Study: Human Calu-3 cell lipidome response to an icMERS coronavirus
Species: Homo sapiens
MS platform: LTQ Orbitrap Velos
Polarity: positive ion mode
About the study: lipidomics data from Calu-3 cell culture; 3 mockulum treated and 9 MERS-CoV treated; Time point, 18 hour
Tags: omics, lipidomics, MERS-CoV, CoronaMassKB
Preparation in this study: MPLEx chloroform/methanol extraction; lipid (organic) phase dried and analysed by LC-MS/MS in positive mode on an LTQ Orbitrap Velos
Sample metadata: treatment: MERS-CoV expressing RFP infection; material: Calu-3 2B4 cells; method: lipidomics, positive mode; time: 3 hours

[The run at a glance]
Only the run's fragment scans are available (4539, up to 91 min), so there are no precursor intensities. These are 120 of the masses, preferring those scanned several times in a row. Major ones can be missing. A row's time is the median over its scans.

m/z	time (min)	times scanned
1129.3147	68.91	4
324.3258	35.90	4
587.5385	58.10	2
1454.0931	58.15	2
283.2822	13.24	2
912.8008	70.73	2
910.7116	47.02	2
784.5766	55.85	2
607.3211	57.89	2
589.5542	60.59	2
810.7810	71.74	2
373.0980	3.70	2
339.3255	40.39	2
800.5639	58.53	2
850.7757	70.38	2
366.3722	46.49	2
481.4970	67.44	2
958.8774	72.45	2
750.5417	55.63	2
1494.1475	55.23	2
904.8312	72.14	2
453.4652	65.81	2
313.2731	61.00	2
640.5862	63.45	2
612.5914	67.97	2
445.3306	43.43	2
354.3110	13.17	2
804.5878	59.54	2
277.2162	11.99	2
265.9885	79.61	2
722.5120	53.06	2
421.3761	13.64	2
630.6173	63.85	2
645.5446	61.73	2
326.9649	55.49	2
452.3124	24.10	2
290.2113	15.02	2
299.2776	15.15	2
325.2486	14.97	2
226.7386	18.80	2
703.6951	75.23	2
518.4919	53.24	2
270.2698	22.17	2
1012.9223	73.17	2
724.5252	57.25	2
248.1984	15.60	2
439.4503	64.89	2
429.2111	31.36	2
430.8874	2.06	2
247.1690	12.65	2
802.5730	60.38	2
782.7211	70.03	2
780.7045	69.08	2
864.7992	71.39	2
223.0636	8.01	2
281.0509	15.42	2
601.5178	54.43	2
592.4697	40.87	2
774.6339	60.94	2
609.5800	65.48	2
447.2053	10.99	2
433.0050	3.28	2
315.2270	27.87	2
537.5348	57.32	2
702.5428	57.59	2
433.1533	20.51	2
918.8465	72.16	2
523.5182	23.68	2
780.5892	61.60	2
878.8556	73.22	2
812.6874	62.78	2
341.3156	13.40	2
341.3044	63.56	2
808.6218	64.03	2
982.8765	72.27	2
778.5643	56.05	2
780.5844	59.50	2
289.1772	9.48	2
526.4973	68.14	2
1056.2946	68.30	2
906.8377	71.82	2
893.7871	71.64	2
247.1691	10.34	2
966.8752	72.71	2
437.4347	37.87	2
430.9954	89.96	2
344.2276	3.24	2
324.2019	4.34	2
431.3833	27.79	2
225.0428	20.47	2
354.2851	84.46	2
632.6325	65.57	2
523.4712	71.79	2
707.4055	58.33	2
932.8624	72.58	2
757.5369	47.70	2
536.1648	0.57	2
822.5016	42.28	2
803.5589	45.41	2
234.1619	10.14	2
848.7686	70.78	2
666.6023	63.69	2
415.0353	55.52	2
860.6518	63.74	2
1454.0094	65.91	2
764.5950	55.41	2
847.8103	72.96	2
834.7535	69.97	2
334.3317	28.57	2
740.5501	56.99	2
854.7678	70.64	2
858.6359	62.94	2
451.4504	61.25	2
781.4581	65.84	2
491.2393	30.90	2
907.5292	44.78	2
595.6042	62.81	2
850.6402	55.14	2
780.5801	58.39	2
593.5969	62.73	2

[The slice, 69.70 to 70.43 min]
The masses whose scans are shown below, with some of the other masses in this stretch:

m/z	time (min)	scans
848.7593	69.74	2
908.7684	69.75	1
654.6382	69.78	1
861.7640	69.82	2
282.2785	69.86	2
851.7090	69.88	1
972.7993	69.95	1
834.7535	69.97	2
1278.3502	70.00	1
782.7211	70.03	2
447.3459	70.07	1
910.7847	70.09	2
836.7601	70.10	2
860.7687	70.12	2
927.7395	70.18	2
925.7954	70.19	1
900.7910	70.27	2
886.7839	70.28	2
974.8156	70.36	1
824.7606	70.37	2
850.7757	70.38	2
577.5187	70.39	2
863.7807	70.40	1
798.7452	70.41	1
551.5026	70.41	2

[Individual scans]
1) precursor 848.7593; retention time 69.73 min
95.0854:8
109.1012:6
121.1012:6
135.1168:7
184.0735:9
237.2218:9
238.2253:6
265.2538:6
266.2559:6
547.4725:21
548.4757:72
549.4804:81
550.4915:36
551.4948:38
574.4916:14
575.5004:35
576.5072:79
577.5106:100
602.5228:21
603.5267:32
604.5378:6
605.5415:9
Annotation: Best ion formula, uncertain: C53H100NO6+. The selected precursor is its M+2 isotope peak.

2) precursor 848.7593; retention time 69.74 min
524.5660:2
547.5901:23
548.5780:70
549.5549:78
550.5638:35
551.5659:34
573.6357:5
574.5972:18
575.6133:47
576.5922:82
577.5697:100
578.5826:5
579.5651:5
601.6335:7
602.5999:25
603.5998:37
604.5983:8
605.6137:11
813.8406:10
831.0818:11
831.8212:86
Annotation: Best ion formula, uncertain: C53H100NO6+. The selected precursor is its M+2 isotope peak.

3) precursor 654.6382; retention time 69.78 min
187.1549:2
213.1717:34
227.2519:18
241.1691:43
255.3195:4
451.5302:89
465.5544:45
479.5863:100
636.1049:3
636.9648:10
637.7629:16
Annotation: Best ion formula, uncertain: C41H84NO4+. This scan alone may not settle the call.

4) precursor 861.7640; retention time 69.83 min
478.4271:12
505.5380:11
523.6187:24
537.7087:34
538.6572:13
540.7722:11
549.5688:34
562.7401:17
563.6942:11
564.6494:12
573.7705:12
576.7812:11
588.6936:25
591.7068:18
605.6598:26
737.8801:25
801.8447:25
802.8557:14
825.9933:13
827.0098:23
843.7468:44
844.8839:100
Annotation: Best ion formula, uncertain: C53H101N2O6+. Another ion of the same compound would help confirm this.

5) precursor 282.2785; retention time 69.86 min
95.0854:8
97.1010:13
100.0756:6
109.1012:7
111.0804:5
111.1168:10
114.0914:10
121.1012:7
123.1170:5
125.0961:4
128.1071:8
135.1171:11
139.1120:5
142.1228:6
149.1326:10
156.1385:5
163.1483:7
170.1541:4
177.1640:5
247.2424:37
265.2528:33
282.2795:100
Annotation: Tentatively the lipid FA 18:1 amide (C18H35NO, [M+H]+).
Peaks:
- 95.0854 = C7H11+ loss of C11H25NO
- 97.1010 = C7H13+ loss of C11H23NO
- 100.0756 = C5H10NO+ loss of C13H26
- 109.1012 = C8H13+ loss of C10H23NO
- 111.0804 = C7H11O+ loss of C11H25N
- 111.1168 = C8H15+ loss of C10H21NO
- 114.0914 = C6H12NO+ loss of C12H24
- 121.1012 = C9H13+
- 123.1170 = C9H15+ loss of C9H21NO
- 125.0961 = C8H13O+ loss of C10H23N
- 128.1071 = C7H14NO+ loss of C11H22
- 135.1171 = C10H15+
- 139.1120 = C9H15O+ loss of C9H21N
- 142.1228 = C8H16NO+ loss of C10H20
- 149.1326 = C11H17+
- 156.1385 = C9H18NO+ loss of C9H18
- 170.1541 = C10H20NO+ loss of C8H16
- 247.2424 = C18H31+ loss of H2O + NH3
- 265.2528 = C18H33O+ loss of NH3
- 282.2795 = C18H36NO+ (precursor)

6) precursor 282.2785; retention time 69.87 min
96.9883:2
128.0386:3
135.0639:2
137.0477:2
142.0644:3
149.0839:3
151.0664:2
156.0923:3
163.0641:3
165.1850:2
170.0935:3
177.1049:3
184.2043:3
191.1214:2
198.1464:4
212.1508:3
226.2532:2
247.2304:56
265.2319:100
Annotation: Best ion formula, uncertain: C18H36NO+. Much of the strong signal is not assigned to this ion.

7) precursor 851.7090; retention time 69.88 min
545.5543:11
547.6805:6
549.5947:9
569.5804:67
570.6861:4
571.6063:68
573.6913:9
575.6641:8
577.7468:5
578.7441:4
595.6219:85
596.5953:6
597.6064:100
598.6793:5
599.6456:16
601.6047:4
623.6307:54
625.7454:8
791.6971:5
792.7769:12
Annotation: The ion is C53H96NaO6+. This scan alone may not settle the call.

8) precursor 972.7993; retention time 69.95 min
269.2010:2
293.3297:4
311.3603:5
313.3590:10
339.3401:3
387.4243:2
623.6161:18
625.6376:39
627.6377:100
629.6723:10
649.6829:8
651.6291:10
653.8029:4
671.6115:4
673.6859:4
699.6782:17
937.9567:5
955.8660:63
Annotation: Best ion formula, uncertain: C63H106NO6+.

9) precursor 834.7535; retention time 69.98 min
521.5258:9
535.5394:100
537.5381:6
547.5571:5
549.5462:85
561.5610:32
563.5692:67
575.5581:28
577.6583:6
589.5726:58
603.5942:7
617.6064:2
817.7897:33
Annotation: Best ion formula, uncertain: C52H100NO6+.

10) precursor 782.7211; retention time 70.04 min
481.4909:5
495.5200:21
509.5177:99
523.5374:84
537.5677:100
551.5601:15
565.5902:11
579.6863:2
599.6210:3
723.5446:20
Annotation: Best ion formula, uncertain: C48H96NO6+.

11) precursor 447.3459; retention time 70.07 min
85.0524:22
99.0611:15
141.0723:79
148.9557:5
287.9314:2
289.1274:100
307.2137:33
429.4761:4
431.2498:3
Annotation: Best ion formula, uncertain: C28H47O4+. This scan alone may not settle the call. Much of the strong signal is not assigned to this ion.

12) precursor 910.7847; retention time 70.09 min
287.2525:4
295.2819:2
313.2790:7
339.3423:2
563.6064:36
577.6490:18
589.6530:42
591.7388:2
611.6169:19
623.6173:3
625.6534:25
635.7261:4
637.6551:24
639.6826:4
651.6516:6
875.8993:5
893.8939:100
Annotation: Best ion formula, uncertain: C58H104NO6+.

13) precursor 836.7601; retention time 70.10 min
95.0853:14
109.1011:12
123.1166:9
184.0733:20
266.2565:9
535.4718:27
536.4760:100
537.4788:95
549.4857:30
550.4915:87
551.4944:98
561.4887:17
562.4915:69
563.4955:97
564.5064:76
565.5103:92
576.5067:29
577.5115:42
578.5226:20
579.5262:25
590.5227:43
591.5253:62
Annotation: Best ion formula, uncertain: C52H100NO6+. The selected precursor is its M+2 isotope peak.

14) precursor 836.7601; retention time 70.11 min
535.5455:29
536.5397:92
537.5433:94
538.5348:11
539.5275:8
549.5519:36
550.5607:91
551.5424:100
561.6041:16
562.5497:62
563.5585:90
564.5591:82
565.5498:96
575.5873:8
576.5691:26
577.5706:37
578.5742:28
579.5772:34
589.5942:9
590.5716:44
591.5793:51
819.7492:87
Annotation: Best ion formula, uncertain: C52H100NO6+. The selected precursor is its M+2 isotope peak.

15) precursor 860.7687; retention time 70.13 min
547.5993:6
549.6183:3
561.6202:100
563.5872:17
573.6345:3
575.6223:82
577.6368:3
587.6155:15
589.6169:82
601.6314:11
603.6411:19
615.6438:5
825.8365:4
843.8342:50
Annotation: The ion is C54H102NO6+. This scan alone may not settle the call.

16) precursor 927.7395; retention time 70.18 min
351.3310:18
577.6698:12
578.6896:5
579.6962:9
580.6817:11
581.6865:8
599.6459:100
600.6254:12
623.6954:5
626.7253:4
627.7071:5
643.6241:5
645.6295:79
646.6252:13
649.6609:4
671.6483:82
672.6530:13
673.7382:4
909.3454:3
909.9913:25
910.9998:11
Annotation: Best ion formula, uncertain: C59H100NaO6+.
Peaks:
- 643.6241 = C40H83O5+

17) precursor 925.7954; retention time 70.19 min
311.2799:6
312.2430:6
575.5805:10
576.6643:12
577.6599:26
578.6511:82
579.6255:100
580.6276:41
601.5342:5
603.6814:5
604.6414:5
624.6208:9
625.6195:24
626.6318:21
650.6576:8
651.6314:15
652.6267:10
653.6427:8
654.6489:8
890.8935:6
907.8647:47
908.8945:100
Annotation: Best ion formula, uncertain: C58H105N2O6+. Another ion of the same compound would help confirm this.

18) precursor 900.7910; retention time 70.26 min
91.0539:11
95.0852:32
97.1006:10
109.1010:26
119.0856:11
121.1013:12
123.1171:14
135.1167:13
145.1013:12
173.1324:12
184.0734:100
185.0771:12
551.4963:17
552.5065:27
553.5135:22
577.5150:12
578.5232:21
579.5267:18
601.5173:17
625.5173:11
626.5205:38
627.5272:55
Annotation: Fragments with one fitting formula: 173.1324 C13H17+, 145.1013 C11H13+, 135.1167 C10H15+, 123.1171 C9H15+, 121.1013 C9H13+, 119.0856 C9H11+, 109.1010 C8H13+, 97.1006 C7H13+, 95.0852 C7H11+, 91.0539 C7H7+. No confident formula. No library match.

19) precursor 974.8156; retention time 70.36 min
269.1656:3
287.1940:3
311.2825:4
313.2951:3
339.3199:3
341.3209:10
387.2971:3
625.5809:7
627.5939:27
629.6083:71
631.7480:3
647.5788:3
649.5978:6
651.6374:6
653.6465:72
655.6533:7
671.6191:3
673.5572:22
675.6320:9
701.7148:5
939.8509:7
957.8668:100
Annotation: Best ion formula, uncertain: C63H108NO6+. Likely class: Glycerolipids.
Peaks:
- 341.3209 = C25H41+
- 627.5939 = C39H79O5+
- 629.6083 = C39H81O5+
- 673.5572 = C46H73O3+
- 701.7148 = C48H93O2+

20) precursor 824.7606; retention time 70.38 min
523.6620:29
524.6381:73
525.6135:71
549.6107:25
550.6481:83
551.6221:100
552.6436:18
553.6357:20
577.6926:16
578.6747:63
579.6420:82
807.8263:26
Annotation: Best ion formula, uncertain: C51H100NO6+. The selected precursor is its M+2 isotope peak.

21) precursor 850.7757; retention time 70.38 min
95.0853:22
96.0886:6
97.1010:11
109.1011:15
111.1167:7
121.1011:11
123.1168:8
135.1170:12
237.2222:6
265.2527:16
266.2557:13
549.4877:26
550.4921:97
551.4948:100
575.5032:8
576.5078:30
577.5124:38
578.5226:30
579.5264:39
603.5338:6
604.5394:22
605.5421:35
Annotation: Best ion formula, uncertain: C53H102NO6+. The selected precursor is its M+2 isotope peak.

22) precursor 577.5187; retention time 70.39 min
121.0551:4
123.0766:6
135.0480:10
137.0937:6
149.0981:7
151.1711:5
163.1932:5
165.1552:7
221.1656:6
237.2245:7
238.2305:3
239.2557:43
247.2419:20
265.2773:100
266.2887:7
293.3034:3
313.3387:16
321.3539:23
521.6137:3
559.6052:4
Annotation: The ion is C37H69O4+. This scan alone may not settle the call.

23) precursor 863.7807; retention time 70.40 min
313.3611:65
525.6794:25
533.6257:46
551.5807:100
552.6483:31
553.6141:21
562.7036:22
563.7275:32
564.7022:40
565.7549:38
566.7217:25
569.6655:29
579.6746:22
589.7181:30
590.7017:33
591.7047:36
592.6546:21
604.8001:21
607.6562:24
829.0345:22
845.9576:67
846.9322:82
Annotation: Best ion formula, uncertain: C53H103N2O6+. Another ion of the same compound would help confirm this.

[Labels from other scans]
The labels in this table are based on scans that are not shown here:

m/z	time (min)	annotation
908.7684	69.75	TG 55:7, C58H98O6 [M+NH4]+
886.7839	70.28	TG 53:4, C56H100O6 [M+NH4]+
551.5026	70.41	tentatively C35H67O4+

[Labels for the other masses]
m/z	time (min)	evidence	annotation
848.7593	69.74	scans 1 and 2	perhaps an isotope peak of C53H100NO6+
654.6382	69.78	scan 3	tentatively C41H84NO4+
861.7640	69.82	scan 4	tentatively C53H101N2O6+
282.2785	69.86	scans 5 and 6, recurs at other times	tentatively FA 18:1 amide, C18H35NO [M+H]+, usually a lab contaminant (perhaps background, or a peak's tail)
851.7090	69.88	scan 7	probably C53H96NaO6+
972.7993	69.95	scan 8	tentatively C63H106NO6+
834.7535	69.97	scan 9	tentatively C52H100NO6+
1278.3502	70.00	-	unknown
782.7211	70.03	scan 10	tentatively C48H96NO6+
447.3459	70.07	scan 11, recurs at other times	tentatively C28H47O4+ (the spectrum may be mixed) (perhaps background, or a peak's tail)
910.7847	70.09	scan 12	tentatively C58H104NO6+
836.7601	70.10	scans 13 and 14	perhaps an isotope peak of C52H100NO6+
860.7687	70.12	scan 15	probably C54H102NO6+
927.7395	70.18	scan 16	tentatively C59H100NaO6+
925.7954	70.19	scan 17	tentatively C58H105N2O6+
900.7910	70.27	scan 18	unknown
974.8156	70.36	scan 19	tentatively C63H108NO6+
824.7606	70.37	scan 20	perhaps an isotope peak of C51H100NO6+
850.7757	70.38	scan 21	perhaps an isotope peak of C53H102NO6+
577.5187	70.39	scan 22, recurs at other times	probably C37H69O4+ (perhaps background, or a peak's tail)
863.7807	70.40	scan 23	tentatively C53H103N2O6+
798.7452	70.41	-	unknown